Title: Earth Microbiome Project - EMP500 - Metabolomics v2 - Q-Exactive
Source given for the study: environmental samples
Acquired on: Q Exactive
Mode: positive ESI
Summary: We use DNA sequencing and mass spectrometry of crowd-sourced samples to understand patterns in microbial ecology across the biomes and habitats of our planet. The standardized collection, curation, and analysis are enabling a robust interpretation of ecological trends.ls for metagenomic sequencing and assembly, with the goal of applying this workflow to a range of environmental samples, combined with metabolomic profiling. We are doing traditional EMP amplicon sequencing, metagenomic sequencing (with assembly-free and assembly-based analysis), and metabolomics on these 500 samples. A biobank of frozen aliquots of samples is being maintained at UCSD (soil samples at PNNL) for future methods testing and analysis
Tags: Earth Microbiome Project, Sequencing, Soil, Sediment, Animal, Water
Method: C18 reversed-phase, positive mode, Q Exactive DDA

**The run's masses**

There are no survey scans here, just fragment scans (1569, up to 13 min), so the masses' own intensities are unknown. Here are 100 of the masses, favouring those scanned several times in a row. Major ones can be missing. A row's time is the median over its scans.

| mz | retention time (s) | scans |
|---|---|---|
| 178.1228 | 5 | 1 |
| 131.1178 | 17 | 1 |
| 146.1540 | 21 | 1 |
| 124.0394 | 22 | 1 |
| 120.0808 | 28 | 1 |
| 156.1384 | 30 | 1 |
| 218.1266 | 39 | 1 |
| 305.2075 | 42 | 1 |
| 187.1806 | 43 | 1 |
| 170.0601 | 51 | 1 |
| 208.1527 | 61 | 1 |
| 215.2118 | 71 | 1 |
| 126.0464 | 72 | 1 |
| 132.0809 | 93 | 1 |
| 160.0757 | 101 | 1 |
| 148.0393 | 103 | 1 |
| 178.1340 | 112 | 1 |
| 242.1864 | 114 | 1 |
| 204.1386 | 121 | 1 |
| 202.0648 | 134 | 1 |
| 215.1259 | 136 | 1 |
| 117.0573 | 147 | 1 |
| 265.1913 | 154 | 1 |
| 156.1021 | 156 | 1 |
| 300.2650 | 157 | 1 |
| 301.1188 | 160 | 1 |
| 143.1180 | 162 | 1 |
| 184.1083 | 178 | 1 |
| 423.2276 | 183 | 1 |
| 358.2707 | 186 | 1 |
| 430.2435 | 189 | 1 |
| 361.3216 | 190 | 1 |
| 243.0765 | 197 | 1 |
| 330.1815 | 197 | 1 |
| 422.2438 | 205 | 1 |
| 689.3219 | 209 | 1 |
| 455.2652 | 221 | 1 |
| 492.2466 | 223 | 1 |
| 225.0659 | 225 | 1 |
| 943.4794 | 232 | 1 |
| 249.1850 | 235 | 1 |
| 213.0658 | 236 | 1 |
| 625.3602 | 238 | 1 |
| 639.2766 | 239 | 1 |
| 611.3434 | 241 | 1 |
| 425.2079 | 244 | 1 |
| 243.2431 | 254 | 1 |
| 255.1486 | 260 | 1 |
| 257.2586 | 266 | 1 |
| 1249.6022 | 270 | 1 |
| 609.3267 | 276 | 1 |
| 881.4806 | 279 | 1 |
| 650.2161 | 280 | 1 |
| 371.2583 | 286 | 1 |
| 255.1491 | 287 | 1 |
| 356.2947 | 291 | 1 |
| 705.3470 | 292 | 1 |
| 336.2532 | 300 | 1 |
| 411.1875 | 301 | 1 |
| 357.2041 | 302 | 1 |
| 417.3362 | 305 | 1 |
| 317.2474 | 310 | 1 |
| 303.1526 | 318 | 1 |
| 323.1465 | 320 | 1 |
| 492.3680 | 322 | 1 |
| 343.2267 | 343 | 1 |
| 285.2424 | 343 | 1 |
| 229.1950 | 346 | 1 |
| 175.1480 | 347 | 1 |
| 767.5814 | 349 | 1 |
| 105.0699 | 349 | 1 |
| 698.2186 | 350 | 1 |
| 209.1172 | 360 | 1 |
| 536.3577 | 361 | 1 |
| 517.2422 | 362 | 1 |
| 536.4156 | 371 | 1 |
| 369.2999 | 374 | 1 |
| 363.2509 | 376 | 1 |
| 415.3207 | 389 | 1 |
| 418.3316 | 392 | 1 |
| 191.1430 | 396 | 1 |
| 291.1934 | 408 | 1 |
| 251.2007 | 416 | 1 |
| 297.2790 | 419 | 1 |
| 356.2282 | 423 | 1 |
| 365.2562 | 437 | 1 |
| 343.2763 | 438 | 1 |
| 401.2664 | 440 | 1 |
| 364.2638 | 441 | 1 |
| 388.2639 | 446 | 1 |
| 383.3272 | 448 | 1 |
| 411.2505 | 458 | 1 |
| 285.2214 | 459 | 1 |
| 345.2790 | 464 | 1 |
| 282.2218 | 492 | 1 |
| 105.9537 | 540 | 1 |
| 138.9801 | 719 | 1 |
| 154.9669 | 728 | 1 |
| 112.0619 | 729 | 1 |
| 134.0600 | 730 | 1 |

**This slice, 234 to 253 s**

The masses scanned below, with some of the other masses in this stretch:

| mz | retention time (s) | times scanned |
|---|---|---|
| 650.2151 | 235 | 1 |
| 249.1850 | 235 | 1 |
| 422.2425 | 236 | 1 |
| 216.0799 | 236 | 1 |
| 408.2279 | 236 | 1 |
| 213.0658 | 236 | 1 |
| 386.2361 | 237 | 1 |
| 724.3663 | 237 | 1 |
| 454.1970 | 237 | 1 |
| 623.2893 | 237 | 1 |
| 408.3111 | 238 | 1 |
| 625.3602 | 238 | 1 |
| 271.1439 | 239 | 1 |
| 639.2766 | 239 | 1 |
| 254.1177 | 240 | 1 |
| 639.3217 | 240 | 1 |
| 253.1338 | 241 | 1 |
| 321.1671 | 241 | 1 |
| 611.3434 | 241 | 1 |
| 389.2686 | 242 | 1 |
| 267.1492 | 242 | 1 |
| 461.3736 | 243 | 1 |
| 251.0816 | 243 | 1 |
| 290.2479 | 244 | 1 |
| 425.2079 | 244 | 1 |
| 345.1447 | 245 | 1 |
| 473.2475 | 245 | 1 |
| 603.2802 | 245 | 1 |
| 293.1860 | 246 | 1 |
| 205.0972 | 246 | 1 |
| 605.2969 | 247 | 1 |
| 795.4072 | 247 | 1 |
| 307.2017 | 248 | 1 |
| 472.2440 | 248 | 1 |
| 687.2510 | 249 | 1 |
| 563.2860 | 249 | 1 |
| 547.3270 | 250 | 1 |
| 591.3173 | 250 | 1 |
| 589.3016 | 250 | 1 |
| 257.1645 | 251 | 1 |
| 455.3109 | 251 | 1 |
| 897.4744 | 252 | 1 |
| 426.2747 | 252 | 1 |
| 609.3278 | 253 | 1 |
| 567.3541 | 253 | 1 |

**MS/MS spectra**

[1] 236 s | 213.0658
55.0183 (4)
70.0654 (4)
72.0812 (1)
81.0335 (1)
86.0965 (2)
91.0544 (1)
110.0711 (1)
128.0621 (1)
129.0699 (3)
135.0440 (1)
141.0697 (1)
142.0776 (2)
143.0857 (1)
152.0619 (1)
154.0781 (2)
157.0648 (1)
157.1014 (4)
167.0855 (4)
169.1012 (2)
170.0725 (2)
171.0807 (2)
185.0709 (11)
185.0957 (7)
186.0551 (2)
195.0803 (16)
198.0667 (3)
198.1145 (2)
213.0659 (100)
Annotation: Tentative composition C12H9N2O2+. This spectrum alone may not be enough to confirm it.

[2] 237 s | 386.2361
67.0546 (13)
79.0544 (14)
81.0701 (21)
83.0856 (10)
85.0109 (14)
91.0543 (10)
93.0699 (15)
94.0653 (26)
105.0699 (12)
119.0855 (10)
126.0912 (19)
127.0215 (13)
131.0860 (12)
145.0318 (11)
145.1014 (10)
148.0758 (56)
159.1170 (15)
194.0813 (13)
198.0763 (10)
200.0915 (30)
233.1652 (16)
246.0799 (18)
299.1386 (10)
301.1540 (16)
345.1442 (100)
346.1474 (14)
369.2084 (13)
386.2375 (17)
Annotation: Mass differences fit NH3 to 369.2084. Fragments with one fitting formula: 159.1170 C12H15+, 145.1014 C11H13+, 131.0860 C10H11+, 126.0912 C7H12NO+, 119.0855 C9H11+, 105.0699 C8H9+, 94.0653 C6H8N+, 93.0699 C7H9+, 91.0543 C7H7+, 83.0856 C6H11+, 81.0701 C6H9+, 79.0544 C6H7+, 67.0546 C5H7+.

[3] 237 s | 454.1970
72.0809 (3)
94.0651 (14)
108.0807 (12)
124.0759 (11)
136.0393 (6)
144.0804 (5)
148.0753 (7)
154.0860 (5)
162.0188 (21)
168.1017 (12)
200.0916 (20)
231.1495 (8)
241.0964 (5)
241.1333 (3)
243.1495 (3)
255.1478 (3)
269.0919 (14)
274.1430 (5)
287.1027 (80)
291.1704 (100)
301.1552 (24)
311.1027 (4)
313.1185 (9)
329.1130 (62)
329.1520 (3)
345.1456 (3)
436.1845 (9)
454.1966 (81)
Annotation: C24H28N3O6+; most likely C24H27N3O6 as [M+H]+. No structure assigned.
Assigned peaks:
  94.0651 C6H8N+
  108.0807 C7H10N+
  124.0759 C7H10NO+
  136.0393 C7H6NO2+
  144.0804 C10H10N+
  148.0753 C9H10NO+
  154.0860 C8H12NO2+
  168.1017 C9H14NO2+
  200.0916 C9H14NO4+
  231.1495 C14H19N2O+
  241.0964 C14H13N2O2+
  269.0919 C15H13N2O3+
  274.1430 C16H20NO3+
  287.1027 C15H15N2O4+
  291.1704 C16H23N2O3+
  301.1552 C17H21N2O3+
  313.1185 C17H17N2O4+
  329.1130 C17H17N2O5+
  454.1966 C24H28N3O6+ (precursor)
Chance of each structure for C24H27N3O6 [M+H]+:
  COC(=O)CC1CCC2C(COc3ccc(NC(=O)Nc4ccccc4)cc3C(=O)N2C)O1 (in silico) 12%
  CC(NC(=O)CC1C=CC(NC(=O)Nc2ccc3c(c2)OCO3)C(CO)O1)c1ccccc1 10%
  none of these 78%

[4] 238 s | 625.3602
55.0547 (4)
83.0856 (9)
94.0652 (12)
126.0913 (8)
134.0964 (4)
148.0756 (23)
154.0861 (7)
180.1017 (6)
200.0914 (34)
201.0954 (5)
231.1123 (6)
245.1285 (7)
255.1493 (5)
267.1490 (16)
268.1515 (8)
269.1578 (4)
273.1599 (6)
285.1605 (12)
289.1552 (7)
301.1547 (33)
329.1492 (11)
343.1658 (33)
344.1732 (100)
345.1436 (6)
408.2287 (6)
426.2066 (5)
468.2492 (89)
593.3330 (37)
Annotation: C34H49N4O7+; most likely C34H48N4O7 as [M+H]+. No structure assigned. Likely class: Tetrapyrroles and derivatives. This scan alone may not settle the call.
Assigned peaks:
  55.0547 C4H7+
  83.0856 C6H11+
  94.0652 C6H8N+
  126.0913 C7H12NO+
  148.0756 C9H10NO+
  154.0861 C8H12NO2+
  180.1017 C10H14NO2+
  200.0914 C9H14NO4+
  231.1123 C13H15N2O2+
  245.1285 C14H17N2O2+
  255.1493 C16H19N2O+
  267.1490 C17H19N2O+
  273.1599 C16H21N2O2+
  285.1605 C17H21N2O2+
  289.1552 C16H21N2O3+
  301.1547 C17H21N2O3+
  329.1492 C18H21N2O4+
  343.1658 C19H23N2O4+
  344.1732 C19H24N2O4+•
  345.1436 C18H21N2O5+
  408.2287 C24H30N3O3+
  468.2492 C26H34N3O5+
  593.3330 C33H45N4O6+

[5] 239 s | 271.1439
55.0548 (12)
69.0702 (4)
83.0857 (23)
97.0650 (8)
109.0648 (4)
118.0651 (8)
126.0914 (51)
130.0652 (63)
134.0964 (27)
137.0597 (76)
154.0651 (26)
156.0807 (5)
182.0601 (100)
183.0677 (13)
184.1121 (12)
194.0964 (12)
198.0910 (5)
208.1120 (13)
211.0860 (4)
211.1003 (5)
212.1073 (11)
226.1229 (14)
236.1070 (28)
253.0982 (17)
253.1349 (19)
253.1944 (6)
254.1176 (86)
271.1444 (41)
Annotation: C16H19N2O2+; most likely C16H18N2O2 as [M+H]+. No structure assigned.
Assigned peaks:
  55.0548 C4H7+
  83.0857 C6H11+
  97.0650 C6H9O+
  118.0651 C8H8N+
  126.0914 C7H12NO+
  130.0652 C9H8N+
  134.0964 C9H12N+
  137.0597 C8H9O2+
  154.0651 C11H8N+
  156.0807 C11H10N+
  182.0601 C12H8NO+
  183.0677 C12H9NO+•
  184.1121 C13H14N+
  194.0964 C14H12N+
  198.0910 C13H12NO+
  208.1120 C15H14N+
  212.1073 C14H14NO+
  226.1229 C15H16NO+
  236.1070 C16H14NO+
  254.1176 C16H16NO2+
  271.1444 C16H19N2O2+ (precursor)
Chance of each structure for C16H18N2O2 [M+H]+:
  CCC1C2NC(=O)CC1C(O)c1[nH]c3ccccc3c12 6%
  CCC1Cc2c([nH]c3ccccc23)C(=O)C1CC(N)=O 4%
  none of these 90%

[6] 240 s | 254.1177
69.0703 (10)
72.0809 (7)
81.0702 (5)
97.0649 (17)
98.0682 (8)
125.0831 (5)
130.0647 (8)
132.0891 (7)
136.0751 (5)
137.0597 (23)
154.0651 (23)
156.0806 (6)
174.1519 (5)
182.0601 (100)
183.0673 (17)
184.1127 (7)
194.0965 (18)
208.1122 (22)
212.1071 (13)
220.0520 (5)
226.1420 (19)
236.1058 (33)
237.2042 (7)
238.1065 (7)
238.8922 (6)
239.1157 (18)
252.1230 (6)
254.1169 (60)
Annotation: Comes out with scan 5, and together they fit one molecule, C16H18N2O2, as [M+H]+ there and [M+H-NH3]+ here. The ion is then C16H16NO2+.
Assigned peaks:
  69.0703 C5H9+
  72.0809 C4H10N+
  81.0702 C6H9+
  97.0649 C6H9O+
  130.0647 C9H8N+
  136.0751 C8H10NO+
  137.0597 C8H9O2+
  154.0651 C11H8N+
  156.0806 C11H10N+
  182.0601 C12H8NO+
  183.0673 C12H9NO+•
  184.1127 C13H14N+
  194.0965 C14H12N+
  208.1122 C15H14N+
  212.1071 C14H14NO+
  254.1169 C16H16NO2+ (precursor)

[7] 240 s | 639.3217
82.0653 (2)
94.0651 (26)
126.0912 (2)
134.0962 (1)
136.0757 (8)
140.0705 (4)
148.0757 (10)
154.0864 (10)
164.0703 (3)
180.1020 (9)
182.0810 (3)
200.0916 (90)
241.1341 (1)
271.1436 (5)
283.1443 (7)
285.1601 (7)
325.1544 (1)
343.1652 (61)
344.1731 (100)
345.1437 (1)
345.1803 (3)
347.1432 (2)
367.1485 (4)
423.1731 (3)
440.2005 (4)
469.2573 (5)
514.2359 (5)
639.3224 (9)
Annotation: Fragments with one fitting formula: 154.0864 C8H12NO2+, 136.0757 C8H10NO+, 94.0651 C6H8N+. Formula candidates: C42H43N2O4+, score 0.22.

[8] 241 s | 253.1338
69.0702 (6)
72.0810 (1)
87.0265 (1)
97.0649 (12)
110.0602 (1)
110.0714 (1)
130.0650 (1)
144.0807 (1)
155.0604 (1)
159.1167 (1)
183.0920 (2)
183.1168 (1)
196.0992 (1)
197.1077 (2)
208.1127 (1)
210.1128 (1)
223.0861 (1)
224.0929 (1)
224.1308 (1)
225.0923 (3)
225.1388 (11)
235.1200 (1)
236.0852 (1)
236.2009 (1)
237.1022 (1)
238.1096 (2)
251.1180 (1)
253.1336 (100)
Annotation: Appears at about the same time as scan 5, and together they fit one molecule, C16H18N2O2, as [M+H]+ there and [M+H-H2O]+ here. So this ion is probably C16H17N2O+.
Assigned peaks:
  69.0702 C5H9+
  72.0810 C4H10N+
  97.0649 C6H9O+
  110.0602 C6H8NO+
  130.0650 C9H8N+
  144.0807 C10H10N+
  155.0604 C10H7N2+
  159.1167 C12H15+
  183.0920 C12H11N2+
  183.1168 C14H15+
  197.1077 C13H13N2+
  208.1127 C15H14N+
  223.0861 C14H11N2O+
  225.1388 C15H17N2+
  237.1022 C15H13N2O+
  238.1096 C15H14N2O+•
  253.1336 C16H17N2O+ (precursor)

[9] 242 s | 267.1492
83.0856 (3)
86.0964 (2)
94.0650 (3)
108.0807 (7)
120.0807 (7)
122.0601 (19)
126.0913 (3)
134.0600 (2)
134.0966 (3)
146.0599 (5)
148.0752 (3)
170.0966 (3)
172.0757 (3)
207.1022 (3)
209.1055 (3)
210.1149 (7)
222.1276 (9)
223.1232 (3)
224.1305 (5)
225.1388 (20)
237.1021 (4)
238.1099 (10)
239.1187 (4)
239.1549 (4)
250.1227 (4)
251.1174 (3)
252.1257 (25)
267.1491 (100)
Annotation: Composition C17H19N2O+; not identified further.
Assigned peaks:
  83.0856 C6H11+
  86.0964 C5H12N+
  94.0650 C6H8N+
  108.0807 C7H10N+
  120.0807 C8H10N+
  122.0601 C7H8NO+
  126.0913 C7H12NO+
  134.0600 C8H8NO+
  134.0966 C9H12N+
  146.0599 C9H8NO+
  148.0752 C9H10NO+
  170.0966 C12H12N+
  172.0757 C11H10NO+
  210.1149 C14H14N2+•
  222.1276 C16H16N+
  223.1232 C15H15N2+
  224.1305 C15H16N2+•
  225.1388 C15H17N2+
  237.1021 C15H13N2O+
  238.1099 C15H14N2O+•
  239.1187 C15H15N2O+
  239.1549 C16H19N2+
  250.1227 C17H16NO+
  251.1174 C16H15N2O+
  252.1257 C16H16N2O+•
  267.1491 C17H19N2O+ (precursor)

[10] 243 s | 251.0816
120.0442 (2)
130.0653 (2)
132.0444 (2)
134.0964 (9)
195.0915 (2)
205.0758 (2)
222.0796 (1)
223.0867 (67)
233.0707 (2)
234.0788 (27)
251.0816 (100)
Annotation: C15H11N2O2+; most likely C15H10N2O2 as [M+H]+. No structure assigned.
Assigned peaks:
  223.0867 C14H11N2O+
  234.0788 C15H10N2O+•
  251.0816 C15H11N2O2+ (precursor)
Chance of each structure for C15H10N2O2 [M+H]+:
  5-hydroxy-10H-indolo[3,2-b]quinolin-11-one, O=c1c2ccccc2n(O)c2c1[nH]c1ccccc12 41%
  O=c1c2ccccc2[nH]c2c1[nH]c1ccc(O)cc12 (in silico) 4%
  none of these 55%

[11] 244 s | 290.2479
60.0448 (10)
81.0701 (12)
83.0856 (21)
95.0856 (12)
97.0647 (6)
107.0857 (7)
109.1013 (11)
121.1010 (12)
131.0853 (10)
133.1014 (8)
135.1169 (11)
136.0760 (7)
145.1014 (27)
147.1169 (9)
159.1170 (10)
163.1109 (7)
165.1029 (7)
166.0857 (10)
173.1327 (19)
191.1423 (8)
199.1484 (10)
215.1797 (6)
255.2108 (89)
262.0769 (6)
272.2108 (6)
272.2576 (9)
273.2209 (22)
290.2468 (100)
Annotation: Composition C19H32NO+; not identified further. Likely class: Steroids and steroid derivatives.
Assigned peaks:
  60.0448 C2H6NO+
  81.0701 C6H9+
  83.0856 C6H11+
  95.0856 C7H11+
  97.0647 C6H9O+
  107.0857 C8H11+
  109.1013 C8H13+
  121.1010 C9H13+
  131.0853 C10H11+
  133.1014 C10H13+
  135.1169 C10H15+
  136.0760 C8H10NO+
  145.1014 C11H13+
  147.1169 C11H15+
  159.1170 C12H15+
  163.1109 C11H15O+
  173.1327 C13H17+
  191.1423 C13H19O+
  215.1797 C16H23+
  255.2108 C19H27+
  273.2209 C19H29O+
  290.2468 C19H32NO+ (precursor)

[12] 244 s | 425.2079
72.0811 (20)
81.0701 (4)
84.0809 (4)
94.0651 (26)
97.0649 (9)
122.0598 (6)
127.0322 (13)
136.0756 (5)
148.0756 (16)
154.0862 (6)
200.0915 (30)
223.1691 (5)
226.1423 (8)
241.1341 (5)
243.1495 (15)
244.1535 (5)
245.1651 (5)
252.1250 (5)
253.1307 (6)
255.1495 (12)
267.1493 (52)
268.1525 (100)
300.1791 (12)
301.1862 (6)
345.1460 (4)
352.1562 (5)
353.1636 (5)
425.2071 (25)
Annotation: Tentative composition C24H29N2O5+. This scan alone may not settle the call.
Assigned peaks:
  72.0811 C4H10N+
  81.0701 C6H9+
  84.0809 C5H10N+
  94.0651 C6H8N+
  97.0649 C6H9O+
  122.0598 C7H8NO+
  136.0756 C8H10NO+
  148.0756 C9H10NO+
  154.0862 C8H12NO2+
  200.0915 C9H14NO4+
  223.1691 C14H23O2+
  241.1341 C15H17N2O+
  243.1495 C15H19N2O+
  245.1651 C15H21N2O+
  255.1495 C16H19N2O+
  267.1493 C17H19N2O+
  425.2071 C24H29N2O5+ (precursor)
Chance of each structure for C24H28N2O5 [M+H]+:
  COc1cc(C=CC(=O)NCCCCCNC(=O)C=Cc2ccc(O)cc2)ccc1O (in silico) 12%
  none of these 88%

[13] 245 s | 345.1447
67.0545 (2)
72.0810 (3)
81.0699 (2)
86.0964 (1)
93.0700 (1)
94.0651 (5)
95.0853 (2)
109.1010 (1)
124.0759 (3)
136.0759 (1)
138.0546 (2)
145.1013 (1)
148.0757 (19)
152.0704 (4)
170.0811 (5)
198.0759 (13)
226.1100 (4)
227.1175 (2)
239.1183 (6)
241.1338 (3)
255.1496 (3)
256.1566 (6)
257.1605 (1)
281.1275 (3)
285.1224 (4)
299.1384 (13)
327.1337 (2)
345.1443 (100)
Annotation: Composition C18H21N2O5+; not identified further.
Assigned peaks:
  67.0545 C5H7+
  72.0810 C4H10N+
  81.0699 C6H9+
  86.0964 C5H12N+
  93.0700 C7H9+
  94.0651 C6H8N+
  95.0853 C7H11+
  109.1010 C8H13+
  124.0759 C7H10NO+
  136.0759 C8H10NO+
  138.0546 C7H8NO2+
  145.1013 C11H13+
  148.0757 C9H10NO+
  152.0704 C8H10NO2+
  170.0811 C8H12NO3+
  198.0759 C9H12NO4+
  226.1100 C14H14N2O+•
  227.1175 C14H15N2O+
  239.1183 C15H15N2O+
  241.1338 C15H17N2O+
  255.1496 C16H19N2O+
  256.1566 C16H20N2O+•
  281.1275 C17H17N2O2+
  299.1384 C17H19N2O3+
  327.1337 C18H19N2O4+
  345.1443 C18H21N2O5+ (precursor)

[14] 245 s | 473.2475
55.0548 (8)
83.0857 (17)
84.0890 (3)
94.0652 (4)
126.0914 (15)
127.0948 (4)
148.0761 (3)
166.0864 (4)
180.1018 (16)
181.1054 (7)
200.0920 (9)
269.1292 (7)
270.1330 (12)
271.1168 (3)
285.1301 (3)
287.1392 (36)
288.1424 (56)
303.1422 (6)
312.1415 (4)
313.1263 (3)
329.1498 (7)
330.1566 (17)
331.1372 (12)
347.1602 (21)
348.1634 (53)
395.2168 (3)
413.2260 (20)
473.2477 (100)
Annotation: Mass differences fit C2H4O2 to 413.2260. Fragments with one fitting formula: 166.0864 C9H12NO2+, 126.0914 C7H12NO+, 94.0652 C6H8N+, 83.0857 C6H11+, 55.0548 C4H7+. Formula candidates: C26H37N2O4S+, score 0.13.

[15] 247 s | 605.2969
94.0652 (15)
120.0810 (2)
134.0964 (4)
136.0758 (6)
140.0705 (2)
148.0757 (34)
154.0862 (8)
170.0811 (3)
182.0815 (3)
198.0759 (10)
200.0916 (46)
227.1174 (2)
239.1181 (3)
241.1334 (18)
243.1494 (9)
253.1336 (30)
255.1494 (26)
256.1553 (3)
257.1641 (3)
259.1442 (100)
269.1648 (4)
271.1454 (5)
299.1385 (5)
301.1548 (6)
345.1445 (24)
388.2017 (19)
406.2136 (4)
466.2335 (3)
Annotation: C33H41N4O7+; most likely C33H40N4O7 as [M+H]+. No structure assigned. Likely class: Tetrapyrroles and derivatives.
Assigned peaks:
  94.0652 C6H8N+
  134.0964 C9H12N+
  136.0758 C8H10NO+
  148.0757 C9H10NO+
  154.0862 C8H12NO2+
  198.0759 C9H12NO4+
  200.0916 C9H14NO4+
  241.1334 C15H17N2O+
  243.1494 C15H19N2O+
  253.1336 C16H17N2O+
  255.1494 C16H19N2O+
  259.1442 C15H19N2O2+
  269.1648 C17H21N2O+
  299.1385 C17H19N2O3+
  301.1548 C17H21N2O3+
  345.1445 C18H21N2O5+
  388.2017 C24H26N3O2+

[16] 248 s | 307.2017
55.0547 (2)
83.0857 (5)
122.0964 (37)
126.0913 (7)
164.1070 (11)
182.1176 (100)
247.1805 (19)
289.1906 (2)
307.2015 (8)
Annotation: Tentative composition C17H27N2O3+.
Assigned peaks:
  83.0857 C6H11+
  122.0964 C8H12N+
  126.0913 C7H12NO+
  164.1070 C10H14NO+
  182.1176 C10H16NO2+
  247.1805 C15H23N2O+
  307.2015 C17H27N2O3+ (precursor)

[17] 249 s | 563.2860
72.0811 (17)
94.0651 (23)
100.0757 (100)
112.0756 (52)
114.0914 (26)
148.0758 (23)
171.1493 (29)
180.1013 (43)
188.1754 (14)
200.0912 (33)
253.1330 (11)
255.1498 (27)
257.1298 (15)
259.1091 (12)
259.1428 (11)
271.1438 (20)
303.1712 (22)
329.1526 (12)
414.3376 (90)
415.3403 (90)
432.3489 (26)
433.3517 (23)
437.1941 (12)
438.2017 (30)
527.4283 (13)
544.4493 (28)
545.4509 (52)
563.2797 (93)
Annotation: Fragments with one fitting formula: 171.1493 C9H19N2O+, 114.0914 C6H12NO+, 112.0756 C6H10NO+, 100.0757 C5H10NO+, 94.0651 C6H8N+, 72.0811 C4H10N+.

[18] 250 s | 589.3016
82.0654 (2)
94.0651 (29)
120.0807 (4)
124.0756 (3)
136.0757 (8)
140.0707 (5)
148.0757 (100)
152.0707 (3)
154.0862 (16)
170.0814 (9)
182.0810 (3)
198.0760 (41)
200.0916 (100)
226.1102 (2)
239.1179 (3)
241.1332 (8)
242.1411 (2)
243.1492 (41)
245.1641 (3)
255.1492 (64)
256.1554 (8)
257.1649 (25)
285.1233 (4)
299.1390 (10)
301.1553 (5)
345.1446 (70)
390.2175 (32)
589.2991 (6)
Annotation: Tentatively C=CC1=C(C)C(=O)NC1Cc1[nH]c(Cc2[nH]c3c(c2C)C(=O)CC3=C2NC(C(=O)O)C(C)C2CCC(=O)O)c(CC)c1C or a related isomer (C33H40N4O6, [M+H]+). Likely class: Tetrapyrroles and derivatives.
Assigned peaks:
  94.0651 C6H8N+
  136.0757 C8H10NO+
  140.0707 C7H10NO2+
  148.0757 C9H10NO+
  154.0862 C8H12NO2+
  170.0814 C8H12NO3+
  198.0760 C9H12NO4+
  200.0916 C9H14NO4+
  241.1332 C15H17N2O+
  243.1492 C15H19N2O+
  255.1492 C16H19N2O+
  257.1649 C16H21N2O+
  299.1390 C17H19N2O3+
  301.1553 C17H21N2O3+
  345.1446 C18H21N2O5+
  390.2175 C24H28N3O2+
  589.2991 C33H41N4O6+ (precursor)
Chance of each structure for C33H40N4O6 [M+H]+:
  C=CC1=C(C)C(=O)NC1Cc1[nH]c(Cc2[nH]c3c(c2C)C(=O)CC3=C2NC(C(=O)O)C(C)C2CCC(=O)O)c(CC)c1C 22%
  C=CC1=C(C)C(=O)NC1Cc1[nH]c(Cc2[nH]c3c(c2C)C(=O)CC3=C2NC(CC(=O)O)C(C)C2CC(=O)O)c(CC)c1C 4%
  none of these 74%

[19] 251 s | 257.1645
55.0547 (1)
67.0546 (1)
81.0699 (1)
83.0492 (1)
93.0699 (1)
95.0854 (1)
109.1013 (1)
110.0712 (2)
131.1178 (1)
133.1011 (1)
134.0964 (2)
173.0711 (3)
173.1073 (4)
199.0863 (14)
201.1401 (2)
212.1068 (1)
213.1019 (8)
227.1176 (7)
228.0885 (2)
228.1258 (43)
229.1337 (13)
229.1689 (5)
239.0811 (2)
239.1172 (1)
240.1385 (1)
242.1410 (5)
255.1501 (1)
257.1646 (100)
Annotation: Composition C16H21N2O+; not identified further.
Assigned peaks:
  134.0964 C9H12N+
  173.0711 C10H9N2O+
  173.1073 C11H13N2+
  199.0863 C12H11N2O+
  213.1019 C13H13N2O+
  227.1176 C14H15N2O+
  228.1258 C14H16N2O+•
  229.1337 C14H17N2O+
  242.1410 C15H18N2O+•
  257.1646 C16H21N2O+ (precursor)

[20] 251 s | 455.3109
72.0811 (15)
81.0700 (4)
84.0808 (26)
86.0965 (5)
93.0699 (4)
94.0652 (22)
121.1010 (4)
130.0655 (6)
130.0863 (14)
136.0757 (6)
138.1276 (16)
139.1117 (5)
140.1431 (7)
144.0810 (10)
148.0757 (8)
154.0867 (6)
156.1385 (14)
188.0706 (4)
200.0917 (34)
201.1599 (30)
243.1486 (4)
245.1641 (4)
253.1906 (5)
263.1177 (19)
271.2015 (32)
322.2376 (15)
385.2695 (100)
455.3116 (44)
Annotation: Tentative composition C24H43N2O6+. Another ion of the same compound would help confirm this.
Assigned peaks:
  72.0811 C4H10N+
  81.0700 C6H9+
  84.0808 C5H10N+
  86.0965 C5H12N+
  93.0699 C7H9+
  94.0652 C6H8N+
  130.0655 C9H8N+
  130.0863 C6H12NO2+
  136.0757 C8H10NO+
  138.1276 C9H16N+
  139.1117 C9H15O+
  140.1431 C9H18N+
  144.0810 C10H10N+
  148.0757 C9H10NO+
  154.0867 C8H12NO2+
  156.1385 C9H18NO+
  200.0917 C9H14NO4+
  201.1599 C10H21N2O2+
  253.1906 C14H25N2O2+
  271.2015 C14H27N2O3+
  322.2376 C19H32NO3+
  385.2695 C20H37N2O5+
  455.3116 C24H43N2O6+ (precursor)

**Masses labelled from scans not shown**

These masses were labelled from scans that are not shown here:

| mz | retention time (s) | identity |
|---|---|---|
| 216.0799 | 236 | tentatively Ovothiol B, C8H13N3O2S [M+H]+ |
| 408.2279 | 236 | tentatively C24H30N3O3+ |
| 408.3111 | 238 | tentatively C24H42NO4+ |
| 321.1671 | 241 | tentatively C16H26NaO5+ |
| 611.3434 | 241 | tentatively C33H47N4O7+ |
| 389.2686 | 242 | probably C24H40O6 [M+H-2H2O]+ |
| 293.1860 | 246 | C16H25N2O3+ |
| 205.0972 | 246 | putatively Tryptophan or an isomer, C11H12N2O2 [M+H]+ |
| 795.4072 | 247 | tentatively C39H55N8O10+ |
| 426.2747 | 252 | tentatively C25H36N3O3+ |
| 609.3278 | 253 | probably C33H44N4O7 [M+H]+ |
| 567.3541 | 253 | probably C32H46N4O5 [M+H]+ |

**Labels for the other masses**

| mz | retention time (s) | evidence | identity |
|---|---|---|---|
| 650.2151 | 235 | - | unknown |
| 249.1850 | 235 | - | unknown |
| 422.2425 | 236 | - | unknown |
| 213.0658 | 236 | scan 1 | tentatively C12H9N2O2+ |
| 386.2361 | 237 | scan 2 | unknown |
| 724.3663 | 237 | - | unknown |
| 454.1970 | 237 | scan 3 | probably C24H27N3O6 [M+H]+ |
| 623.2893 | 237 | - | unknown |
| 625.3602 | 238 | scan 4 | probably C34H48N4O7 [M+H]+ |
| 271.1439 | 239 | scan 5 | probably C16H18N2O2 [M+H]+ |
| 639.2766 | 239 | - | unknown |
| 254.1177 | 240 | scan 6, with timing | probably [M+H-NH3]+ of the molecule that gives 271.1439 (C16H18N2O2) |
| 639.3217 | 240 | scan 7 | unknown |
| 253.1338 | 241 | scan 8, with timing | probably [M+H-H2O]+ of the molecule that gives 271.1439 (C16H18N2O2) |
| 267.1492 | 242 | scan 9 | C17H19N2O+ |
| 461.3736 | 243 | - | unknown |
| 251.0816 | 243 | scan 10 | probably C15H10N2O2 [M+H]+ |
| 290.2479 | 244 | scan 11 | C19H32NO+ |
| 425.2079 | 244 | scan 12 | tentatively C24H29N2O5+ |
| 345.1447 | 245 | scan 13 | C18H21N2O5+ |
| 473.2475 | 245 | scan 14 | unknown |
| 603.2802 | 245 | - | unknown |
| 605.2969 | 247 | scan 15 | probably C33H40N4O7 [M+H]+ |
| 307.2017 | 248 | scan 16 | tentatively C17H27N2O3+ |
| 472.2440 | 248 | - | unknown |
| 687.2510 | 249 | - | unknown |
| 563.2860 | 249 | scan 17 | unknown |
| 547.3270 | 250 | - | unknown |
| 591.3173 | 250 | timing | probably [M+H-H2O]+ of the molecule that gives 609.3278 (C33H44N4O7) |
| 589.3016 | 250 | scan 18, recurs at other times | tentatively C=CC1=C(C)C(=O)NC1Cc1[nH]c(Cc2[nH]c3c(c2C)C(=O)CC3=C2NC(C(=O)O)C(C)C2CCC(=O)O)c(CC)c1C or an isomer, C33H40N4O6 [M+H]+ (perhaps background, or a peak's tail) |
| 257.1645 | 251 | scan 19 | C16H21N2O+ |
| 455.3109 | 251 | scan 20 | tentatively C24H43N2O6+ |
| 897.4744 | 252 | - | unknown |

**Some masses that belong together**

- At 239 s, 3 masses probably come from one molecule, C16H18N2O2: 271.1439 [M+H]+, 253.1338 [M+H-H2O]+ and 254.1177 [M+H-NH3]+.
- At 253 s, 2 masses probably come from one molecule, C33H44N4O7: 609.3278 [M+H]+ and 591.3173 [M+H-H2O]+.